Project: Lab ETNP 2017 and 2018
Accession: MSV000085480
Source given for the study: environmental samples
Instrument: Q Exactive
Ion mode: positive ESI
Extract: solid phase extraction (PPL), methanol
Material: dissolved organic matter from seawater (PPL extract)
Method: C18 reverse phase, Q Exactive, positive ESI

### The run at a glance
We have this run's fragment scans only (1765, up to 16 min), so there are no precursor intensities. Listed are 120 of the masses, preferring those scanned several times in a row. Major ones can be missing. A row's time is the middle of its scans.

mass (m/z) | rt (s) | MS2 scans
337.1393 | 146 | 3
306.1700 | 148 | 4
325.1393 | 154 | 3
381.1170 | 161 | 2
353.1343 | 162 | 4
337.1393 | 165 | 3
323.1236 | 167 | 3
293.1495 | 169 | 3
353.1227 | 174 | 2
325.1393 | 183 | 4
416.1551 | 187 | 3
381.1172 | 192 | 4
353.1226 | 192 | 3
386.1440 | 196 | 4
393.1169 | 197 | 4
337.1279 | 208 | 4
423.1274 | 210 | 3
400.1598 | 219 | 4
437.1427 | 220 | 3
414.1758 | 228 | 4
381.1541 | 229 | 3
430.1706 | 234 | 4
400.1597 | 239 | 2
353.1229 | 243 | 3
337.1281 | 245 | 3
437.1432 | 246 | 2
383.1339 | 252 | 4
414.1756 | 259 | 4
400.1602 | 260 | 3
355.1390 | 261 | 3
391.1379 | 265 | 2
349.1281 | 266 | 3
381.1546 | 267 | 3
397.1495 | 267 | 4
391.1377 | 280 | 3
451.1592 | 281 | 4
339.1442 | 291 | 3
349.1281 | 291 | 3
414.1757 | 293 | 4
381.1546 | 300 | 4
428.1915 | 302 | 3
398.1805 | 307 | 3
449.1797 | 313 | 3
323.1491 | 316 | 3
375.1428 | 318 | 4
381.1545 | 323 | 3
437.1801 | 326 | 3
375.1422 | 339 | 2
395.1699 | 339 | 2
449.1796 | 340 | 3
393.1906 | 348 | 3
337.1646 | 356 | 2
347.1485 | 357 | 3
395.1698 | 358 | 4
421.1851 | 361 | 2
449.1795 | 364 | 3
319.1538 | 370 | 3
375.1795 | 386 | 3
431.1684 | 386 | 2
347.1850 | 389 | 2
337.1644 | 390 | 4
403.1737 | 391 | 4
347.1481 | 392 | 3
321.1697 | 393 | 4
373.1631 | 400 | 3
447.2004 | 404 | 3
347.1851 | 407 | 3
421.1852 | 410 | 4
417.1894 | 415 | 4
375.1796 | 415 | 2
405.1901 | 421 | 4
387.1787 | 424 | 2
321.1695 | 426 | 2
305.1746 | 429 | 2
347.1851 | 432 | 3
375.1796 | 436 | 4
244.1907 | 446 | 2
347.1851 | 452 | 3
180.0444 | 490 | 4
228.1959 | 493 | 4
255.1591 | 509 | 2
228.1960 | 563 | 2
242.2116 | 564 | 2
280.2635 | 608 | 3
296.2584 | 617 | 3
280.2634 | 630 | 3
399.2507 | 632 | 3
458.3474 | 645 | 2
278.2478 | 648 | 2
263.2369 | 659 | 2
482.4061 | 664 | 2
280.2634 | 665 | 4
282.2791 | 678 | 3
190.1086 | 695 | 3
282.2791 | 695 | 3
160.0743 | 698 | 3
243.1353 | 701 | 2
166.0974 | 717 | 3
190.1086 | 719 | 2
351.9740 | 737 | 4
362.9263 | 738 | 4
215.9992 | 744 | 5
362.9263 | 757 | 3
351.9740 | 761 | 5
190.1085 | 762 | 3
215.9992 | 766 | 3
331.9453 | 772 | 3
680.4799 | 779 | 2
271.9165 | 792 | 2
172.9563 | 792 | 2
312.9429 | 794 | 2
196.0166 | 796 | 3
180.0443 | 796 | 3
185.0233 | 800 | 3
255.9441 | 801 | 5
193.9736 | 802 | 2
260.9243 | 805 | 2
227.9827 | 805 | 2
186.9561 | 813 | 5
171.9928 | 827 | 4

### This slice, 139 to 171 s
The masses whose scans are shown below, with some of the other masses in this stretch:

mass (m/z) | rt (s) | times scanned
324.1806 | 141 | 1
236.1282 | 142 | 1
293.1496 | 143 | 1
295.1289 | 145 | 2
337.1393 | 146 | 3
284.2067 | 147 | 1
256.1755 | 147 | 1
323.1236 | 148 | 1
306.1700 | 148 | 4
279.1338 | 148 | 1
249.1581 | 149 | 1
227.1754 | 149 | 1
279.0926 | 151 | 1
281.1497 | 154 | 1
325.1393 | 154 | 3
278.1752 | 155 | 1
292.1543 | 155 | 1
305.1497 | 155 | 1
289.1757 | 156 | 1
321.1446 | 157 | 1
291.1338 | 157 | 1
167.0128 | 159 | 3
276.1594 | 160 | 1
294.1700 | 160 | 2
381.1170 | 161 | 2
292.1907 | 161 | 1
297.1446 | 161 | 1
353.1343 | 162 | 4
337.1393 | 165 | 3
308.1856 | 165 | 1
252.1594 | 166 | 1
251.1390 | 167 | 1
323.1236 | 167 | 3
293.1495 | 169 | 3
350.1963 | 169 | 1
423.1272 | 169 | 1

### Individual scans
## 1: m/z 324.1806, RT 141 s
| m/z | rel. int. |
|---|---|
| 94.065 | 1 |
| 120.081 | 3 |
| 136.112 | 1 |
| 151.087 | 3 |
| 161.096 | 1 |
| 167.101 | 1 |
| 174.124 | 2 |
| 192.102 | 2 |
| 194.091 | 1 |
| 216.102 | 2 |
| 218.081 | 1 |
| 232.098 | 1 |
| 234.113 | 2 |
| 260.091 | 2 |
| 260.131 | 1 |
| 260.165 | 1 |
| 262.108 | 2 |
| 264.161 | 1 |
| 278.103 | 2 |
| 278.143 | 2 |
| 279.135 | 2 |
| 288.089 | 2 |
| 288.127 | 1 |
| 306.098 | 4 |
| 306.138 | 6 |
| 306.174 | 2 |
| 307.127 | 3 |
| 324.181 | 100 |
Best ion formula, uncertain: C17H26NO5+. This scan alone may not settle the call.

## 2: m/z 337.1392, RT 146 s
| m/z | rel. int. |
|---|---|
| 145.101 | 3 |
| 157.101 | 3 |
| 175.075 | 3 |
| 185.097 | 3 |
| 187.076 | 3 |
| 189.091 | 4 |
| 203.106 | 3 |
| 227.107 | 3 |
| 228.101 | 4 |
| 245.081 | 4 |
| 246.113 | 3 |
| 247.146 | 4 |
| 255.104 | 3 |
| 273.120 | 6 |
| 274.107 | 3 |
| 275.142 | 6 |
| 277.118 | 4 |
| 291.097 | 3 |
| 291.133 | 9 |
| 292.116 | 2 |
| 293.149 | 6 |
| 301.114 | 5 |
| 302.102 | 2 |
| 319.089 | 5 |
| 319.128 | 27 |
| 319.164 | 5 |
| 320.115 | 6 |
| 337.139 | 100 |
Best ion formula, uncertain: C16H21N2O6+.

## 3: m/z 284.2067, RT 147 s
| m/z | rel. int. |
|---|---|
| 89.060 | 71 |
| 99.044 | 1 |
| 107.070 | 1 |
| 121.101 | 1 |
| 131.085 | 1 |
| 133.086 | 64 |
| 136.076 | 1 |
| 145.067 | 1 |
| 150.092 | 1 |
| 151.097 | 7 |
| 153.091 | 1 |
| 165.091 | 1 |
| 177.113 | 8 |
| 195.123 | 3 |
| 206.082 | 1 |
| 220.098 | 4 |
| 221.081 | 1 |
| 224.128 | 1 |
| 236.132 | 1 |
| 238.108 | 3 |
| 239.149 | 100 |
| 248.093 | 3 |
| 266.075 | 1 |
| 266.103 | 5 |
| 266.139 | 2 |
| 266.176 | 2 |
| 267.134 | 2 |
Tentatively 3,6,9,12,15-Pentaoxaheptadecan-1-ol, CCOCCOCCOCCOCCOCCO (C12H26O6, [M+NH4]+). Class: Organooxygen compounds.
Candidates for C12H26O6 [M+NH4]+, with the chance of each: 3,6,9,12,15-Pentaoxaheptadecan-1-ol, CCOCCOCCOCCOCCOCCO, p=0.54; none of these, p=0.46
Annotated peaks: 89.060 C4H9O2+; 133.086 C6H13O3+; 151.097 C6H15O4+; 239.149 C10H23O6+ loss of C2H7N

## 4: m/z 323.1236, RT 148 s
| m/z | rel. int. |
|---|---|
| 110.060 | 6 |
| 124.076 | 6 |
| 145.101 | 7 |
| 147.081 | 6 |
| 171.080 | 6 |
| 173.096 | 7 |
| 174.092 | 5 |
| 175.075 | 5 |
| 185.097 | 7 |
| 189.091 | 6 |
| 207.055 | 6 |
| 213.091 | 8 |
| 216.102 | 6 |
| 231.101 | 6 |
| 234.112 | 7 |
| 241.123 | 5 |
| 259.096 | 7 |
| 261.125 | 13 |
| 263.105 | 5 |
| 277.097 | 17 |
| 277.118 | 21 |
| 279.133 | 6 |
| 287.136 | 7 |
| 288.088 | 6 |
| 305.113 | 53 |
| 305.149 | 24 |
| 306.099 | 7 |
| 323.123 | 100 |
C15H19N2O6+; most likely C15H18N2O6 as [M+H]+. No structure assigned.
Annotated peaks: 110.060 C6H8NO+; 124.076 C7H10NO+; 145.101 C11H13+; 147.081 C10H11O+; 171.080 C12H11O+; 173.096 C12H13O+; 174.092 C11H12NO+; 175.075 C11H11O2+; 185.097 C13H13O+; 189.091 C12H13O2+; 207.055 C13H7N2O+; 213.091 C14H13O2+; 216.102 C13H14NO2+; 231.101 C14H15O3+ loss of CH4N2O3; 234.112 C13H16NO3+ loss of C2H3NO3; 277.118 C14H17N2O4+ loss of CH2O2; 279.133 C14H19N2O4+ loss of CO2; 305.113 C15H17N2O5+ loss of H2O; 323.123 C15H19N2O6+ (precursor)

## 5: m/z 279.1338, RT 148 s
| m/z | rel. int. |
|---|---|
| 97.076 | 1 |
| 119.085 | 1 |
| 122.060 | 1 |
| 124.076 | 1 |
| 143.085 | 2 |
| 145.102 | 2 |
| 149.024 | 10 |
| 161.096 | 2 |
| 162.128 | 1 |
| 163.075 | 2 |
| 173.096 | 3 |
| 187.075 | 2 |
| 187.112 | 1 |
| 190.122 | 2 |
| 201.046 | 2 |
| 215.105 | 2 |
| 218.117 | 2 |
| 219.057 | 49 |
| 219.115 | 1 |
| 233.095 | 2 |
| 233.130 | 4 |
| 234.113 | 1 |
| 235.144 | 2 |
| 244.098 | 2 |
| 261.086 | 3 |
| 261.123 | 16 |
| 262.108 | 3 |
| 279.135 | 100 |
Ion formula C14H19N2O4+; adduct and structure open. This scan alone may not settle the call.

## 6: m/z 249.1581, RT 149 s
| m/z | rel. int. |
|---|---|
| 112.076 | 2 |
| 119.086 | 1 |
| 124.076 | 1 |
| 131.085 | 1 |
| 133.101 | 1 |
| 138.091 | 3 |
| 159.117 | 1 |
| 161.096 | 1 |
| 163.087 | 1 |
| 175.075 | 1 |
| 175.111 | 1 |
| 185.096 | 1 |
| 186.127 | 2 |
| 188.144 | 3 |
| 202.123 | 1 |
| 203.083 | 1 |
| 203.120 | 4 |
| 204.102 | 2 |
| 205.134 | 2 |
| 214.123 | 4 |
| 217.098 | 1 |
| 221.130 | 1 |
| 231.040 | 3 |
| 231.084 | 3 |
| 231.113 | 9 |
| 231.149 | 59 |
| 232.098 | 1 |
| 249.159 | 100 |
Best ion formula, uncertain: C12H22N2NaO2+. Another ion of the same compound would help confirm this.

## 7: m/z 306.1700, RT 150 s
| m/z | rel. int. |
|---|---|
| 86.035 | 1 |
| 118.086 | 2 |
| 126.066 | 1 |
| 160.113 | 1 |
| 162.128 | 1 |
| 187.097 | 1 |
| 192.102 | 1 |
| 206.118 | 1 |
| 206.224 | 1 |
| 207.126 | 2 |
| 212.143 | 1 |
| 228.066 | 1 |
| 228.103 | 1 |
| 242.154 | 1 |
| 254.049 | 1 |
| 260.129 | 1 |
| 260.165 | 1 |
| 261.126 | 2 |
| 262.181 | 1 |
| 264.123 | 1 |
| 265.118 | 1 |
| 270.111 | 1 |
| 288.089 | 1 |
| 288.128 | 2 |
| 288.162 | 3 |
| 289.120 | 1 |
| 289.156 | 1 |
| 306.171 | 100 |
Best ion formula, uncertain: C17H24NO4+.

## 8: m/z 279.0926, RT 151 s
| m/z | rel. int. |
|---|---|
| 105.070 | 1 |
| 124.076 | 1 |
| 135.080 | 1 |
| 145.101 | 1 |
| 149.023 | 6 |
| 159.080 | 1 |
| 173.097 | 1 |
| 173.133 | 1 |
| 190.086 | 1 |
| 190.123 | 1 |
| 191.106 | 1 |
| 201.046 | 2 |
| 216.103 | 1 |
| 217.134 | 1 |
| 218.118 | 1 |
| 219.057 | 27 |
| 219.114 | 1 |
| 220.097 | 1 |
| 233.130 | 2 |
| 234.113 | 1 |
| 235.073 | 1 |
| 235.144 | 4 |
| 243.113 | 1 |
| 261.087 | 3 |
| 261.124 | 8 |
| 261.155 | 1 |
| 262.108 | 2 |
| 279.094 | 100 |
Best ion formula, uncertain: C18H16OP+.

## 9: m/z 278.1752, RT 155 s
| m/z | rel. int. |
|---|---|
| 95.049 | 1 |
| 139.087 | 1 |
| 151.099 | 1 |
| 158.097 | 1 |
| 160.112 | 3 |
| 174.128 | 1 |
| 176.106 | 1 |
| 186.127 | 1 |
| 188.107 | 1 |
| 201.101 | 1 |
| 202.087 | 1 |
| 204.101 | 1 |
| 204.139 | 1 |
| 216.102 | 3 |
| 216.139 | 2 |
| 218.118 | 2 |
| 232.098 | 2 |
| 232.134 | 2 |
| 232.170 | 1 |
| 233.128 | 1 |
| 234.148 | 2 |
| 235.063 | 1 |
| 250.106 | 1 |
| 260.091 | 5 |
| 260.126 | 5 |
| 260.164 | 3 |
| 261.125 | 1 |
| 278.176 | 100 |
Best ion formula, uncertain: C16H24NO3+.
Annotated peaks: 95.049 C6H7O+; 151.099 C9H13NO+•; 158.097 C11H12N+; 160.112 C11H14N+; 174.128 C12H16N+; 176.106 C11H14NO+; 186.127 C13H16N+ loss of C3H8O3; 188.107 C12H14NO+ loss of C4H10O2; 204.139 C13H18NO+ loss of C3H6O2; 216.102 C13H14NO2+; 216.139 C14H18NO+ loss of C2H6O2; 218.118 C13H16NO2+ loss of C3H8O; 232.134 C14H18NO2+ loss of C2H6O; 232.170 C15H22NO+ loss of CH2O2; 234.148 C14H20NO2+ loss of C2H4O; 260.164 C16H22NO2+ loss of H2O; 278.176 C16H24NO3+ (precursor)

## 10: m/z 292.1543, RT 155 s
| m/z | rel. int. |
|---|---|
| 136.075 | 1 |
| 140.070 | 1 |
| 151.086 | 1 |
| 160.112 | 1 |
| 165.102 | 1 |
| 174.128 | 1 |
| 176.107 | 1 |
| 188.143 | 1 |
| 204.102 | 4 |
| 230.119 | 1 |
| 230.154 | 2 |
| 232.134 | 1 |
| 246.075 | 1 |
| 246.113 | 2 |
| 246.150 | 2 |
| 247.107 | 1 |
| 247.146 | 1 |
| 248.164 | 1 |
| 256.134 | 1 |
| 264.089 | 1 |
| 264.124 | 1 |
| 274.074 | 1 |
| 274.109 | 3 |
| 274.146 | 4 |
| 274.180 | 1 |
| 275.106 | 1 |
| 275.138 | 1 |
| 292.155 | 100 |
Ion formula C16H22NO4+; adduct and structure open.

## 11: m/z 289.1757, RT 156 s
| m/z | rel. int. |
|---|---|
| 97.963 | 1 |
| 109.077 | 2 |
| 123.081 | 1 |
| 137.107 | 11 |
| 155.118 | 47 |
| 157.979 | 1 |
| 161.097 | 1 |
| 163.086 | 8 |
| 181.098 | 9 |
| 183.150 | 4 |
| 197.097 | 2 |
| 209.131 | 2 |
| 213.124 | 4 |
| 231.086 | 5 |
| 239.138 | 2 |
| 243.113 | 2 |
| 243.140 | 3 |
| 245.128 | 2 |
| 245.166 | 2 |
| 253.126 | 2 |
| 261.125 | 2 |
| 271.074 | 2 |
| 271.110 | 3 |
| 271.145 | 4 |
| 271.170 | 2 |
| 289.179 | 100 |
Low-mass fragments fit 155.118 C8H15N2O+, 137.107 C8H13N2+. No formula scored well. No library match.

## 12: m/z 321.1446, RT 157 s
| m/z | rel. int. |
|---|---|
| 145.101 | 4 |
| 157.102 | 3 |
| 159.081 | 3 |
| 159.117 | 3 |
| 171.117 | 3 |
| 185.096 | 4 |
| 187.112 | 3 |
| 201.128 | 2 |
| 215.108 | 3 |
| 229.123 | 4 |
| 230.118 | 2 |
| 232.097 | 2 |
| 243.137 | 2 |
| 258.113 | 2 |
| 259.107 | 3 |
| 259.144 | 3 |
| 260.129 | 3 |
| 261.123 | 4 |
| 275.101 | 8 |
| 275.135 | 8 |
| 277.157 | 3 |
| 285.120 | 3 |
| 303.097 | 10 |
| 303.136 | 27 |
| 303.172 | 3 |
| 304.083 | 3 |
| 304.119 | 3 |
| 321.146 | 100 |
Ion formula C16H21N2O5+; adduct and structure open. This scan alone may not settle the call.

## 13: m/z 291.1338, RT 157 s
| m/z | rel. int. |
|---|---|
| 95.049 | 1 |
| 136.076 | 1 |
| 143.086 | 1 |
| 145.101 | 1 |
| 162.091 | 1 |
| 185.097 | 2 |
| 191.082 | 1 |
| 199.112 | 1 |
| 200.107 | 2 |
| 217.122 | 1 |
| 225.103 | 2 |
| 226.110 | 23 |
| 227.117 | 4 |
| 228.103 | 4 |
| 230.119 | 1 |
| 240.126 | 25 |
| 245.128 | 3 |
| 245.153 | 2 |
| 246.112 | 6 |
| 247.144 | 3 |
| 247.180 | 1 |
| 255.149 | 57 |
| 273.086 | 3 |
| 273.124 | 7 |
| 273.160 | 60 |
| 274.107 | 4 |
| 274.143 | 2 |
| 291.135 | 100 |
Best ion formula, uncertain: C15H19N2O4+.

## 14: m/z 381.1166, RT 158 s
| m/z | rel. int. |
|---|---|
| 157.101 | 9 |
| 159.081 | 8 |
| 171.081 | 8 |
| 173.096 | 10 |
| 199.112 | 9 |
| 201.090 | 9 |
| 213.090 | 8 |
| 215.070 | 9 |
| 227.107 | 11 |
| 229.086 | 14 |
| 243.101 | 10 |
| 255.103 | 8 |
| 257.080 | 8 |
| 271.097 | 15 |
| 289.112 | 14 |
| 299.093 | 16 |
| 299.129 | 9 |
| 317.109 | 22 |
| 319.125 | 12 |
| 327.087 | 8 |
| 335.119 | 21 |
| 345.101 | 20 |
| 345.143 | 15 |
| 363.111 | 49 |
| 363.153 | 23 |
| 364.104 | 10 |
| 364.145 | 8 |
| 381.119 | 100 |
Best ion formula, uncertain: C18H21O9+. May be an in-source fragment.

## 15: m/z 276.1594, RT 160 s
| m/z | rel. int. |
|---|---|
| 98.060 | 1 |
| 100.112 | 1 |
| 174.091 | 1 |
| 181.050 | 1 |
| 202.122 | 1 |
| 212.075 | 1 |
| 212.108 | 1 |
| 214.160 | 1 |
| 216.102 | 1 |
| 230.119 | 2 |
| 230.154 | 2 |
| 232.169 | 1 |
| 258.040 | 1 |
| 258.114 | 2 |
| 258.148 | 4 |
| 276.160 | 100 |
Ion formula C16H22NO3+; adduct and structure open.
Candidates for C16H21NO3 [M+H]+, with the chance of each: Annotine, CC12CC34C5CCCN3CC=CC4(O)C1CC5OC2=O, p=0.20; O=C1CC2=C(CCCN3CCC4=CCC(O)CC423)CO1, p=0.14; CCC=CC12C3CC4C5C(C)C(=O)OC5(O3)C1CCN42, p=0.06; none of these, p=0.60
Annotated peaks: 98.060 C5H8NO+; 100.112 C6H14N+; 174.091 C11H12NO+; 202.122 C13H16NO+ loss of C3H6O2; 212.108 C14H14NO+; 214.160 C15H20N+ loss of CH2O3; 216.102 C13H14NO2+ loss of C3H8O; 230.119 C14H16NO2+ loss of C2H6O; 230.154 C15H20NO+ loss of CH2O2; 232.169 C15H22NO+ loss of CO2; 276.160 C16H22NO3+ (precursor)

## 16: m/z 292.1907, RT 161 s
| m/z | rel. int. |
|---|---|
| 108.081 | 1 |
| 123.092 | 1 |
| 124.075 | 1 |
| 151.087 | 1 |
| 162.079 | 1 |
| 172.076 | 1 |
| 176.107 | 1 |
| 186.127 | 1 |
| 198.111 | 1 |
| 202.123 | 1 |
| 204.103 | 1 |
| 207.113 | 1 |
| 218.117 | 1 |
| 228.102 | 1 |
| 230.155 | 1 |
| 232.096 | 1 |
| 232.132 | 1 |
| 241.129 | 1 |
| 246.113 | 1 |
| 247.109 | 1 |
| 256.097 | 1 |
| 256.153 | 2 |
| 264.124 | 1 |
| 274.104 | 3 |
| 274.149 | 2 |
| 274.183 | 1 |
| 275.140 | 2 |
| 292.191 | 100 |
Best ion formula, uncertain: C17H26NO3+.

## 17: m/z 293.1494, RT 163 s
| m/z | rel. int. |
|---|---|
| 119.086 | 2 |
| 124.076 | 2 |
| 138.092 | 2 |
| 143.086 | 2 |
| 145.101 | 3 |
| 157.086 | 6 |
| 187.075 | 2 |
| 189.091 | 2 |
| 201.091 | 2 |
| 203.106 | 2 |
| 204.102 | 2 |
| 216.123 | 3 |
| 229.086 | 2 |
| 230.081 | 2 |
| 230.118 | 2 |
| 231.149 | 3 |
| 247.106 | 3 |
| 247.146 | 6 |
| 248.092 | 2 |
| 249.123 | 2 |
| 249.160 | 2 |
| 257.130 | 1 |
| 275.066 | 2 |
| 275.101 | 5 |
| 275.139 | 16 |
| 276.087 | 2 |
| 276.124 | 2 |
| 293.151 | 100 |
Ion formula C15H21N2O4+; adduct and structure open. This scan alone may not settle the call.
Annotated peaks: 119.086 C9H11+; 124.076 C7H10NO+; 138.092 C8H12NO+; 143.086 C11H11+; 145.101 C11H13+; 157.086 C8H13O3+; 187.075 C12H11O2+; 189.091 C12H13O2+; 201.091 C13H13O2+ loss of C2H8N2O2; 203.106 C13H15O2+ loss of C2H6N2O2; 204.102 C12H14NO2+ loss of C3H7NO2; 216.123 C10H18NO4+ loss of C5H3N; 229.086 C14H13O3+; 230.081 C13H12NO3+; 230.118 C14H16NO2+ loss of CH5NO2; 231.149 C14H19N2O+ loss of CH2O3; 248.092 C13H14NO4+ loss of C2H7N; 249.123 C13H17N2O3+ loss of C2H4O; 249.160 C14H21N2O2+ loss of CO2; 275.139 C15H19N2O3+ loss of H2O; 276.124 C15H18NO4+ loss of NH3; 293.151 C15H21N2O4+ (precursor)

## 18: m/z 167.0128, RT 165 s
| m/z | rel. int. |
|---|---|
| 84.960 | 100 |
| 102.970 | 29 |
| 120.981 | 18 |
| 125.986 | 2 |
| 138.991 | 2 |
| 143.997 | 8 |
Likely inorganic or metal-containing ion.

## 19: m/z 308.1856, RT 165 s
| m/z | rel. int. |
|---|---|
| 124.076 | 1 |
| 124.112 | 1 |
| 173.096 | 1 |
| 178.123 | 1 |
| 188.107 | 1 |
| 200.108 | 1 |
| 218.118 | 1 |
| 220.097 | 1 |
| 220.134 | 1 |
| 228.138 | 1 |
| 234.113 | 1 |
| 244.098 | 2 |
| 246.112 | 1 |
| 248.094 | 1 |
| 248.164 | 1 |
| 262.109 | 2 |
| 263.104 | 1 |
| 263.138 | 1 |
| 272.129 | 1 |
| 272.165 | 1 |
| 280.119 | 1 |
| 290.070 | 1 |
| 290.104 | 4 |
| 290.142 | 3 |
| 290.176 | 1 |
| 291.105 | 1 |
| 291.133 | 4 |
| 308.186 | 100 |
Best ion formula, uncertain: C17H26NO4+. This scan alone may not settle the call.

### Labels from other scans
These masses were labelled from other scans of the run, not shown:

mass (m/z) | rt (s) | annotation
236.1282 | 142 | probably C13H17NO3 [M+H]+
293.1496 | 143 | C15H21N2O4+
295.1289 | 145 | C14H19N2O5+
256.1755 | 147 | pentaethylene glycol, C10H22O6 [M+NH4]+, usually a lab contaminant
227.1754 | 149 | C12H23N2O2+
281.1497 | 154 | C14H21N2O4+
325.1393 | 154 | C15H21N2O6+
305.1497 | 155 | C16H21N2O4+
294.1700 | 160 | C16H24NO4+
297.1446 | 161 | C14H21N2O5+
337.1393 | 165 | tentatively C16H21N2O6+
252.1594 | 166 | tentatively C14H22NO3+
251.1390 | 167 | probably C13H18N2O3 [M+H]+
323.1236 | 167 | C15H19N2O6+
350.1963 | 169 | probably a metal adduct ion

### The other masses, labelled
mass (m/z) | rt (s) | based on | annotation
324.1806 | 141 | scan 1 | tentatively C17H26NO5+
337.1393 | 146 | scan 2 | tentatively C16H21N2O6+
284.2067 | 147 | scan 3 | tentatively 3,6,9,12,15-Pentaoxaheptadecan-1-ol, C12H26O6 [M+NH4]+, usually a lab contaminant
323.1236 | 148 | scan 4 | probably C15H18N2O6 [M+H]+
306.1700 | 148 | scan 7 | tentatively C17H24NO4+
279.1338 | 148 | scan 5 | probably C14H19N2O4+
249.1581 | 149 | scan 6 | tentatively C12H22N2NaO2+
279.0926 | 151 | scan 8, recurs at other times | tentatively C18H16OP+ (perhaps background, or a peak's tail)
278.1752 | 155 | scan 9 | tentatively C16H24NO3+
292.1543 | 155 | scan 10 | probably C16H22NO4+
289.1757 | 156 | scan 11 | unknown
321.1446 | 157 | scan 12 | probably C16H21N2O5+
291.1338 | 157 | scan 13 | tentatively C15H19N2O4+
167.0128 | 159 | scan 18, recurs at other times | probably an inorganic or metal-containing ion (perhaps background, or a peak's tail)
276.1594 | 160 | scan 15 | C16H22NO3+
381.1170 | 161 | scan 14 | tentatively C18H21O9+
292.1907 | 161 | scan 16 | tentatively C17H26NO3+
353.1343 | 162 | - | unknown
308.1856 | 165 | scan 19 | tentatively C17H26NO4+
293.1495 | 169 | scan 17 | probably C15H21N2O4+
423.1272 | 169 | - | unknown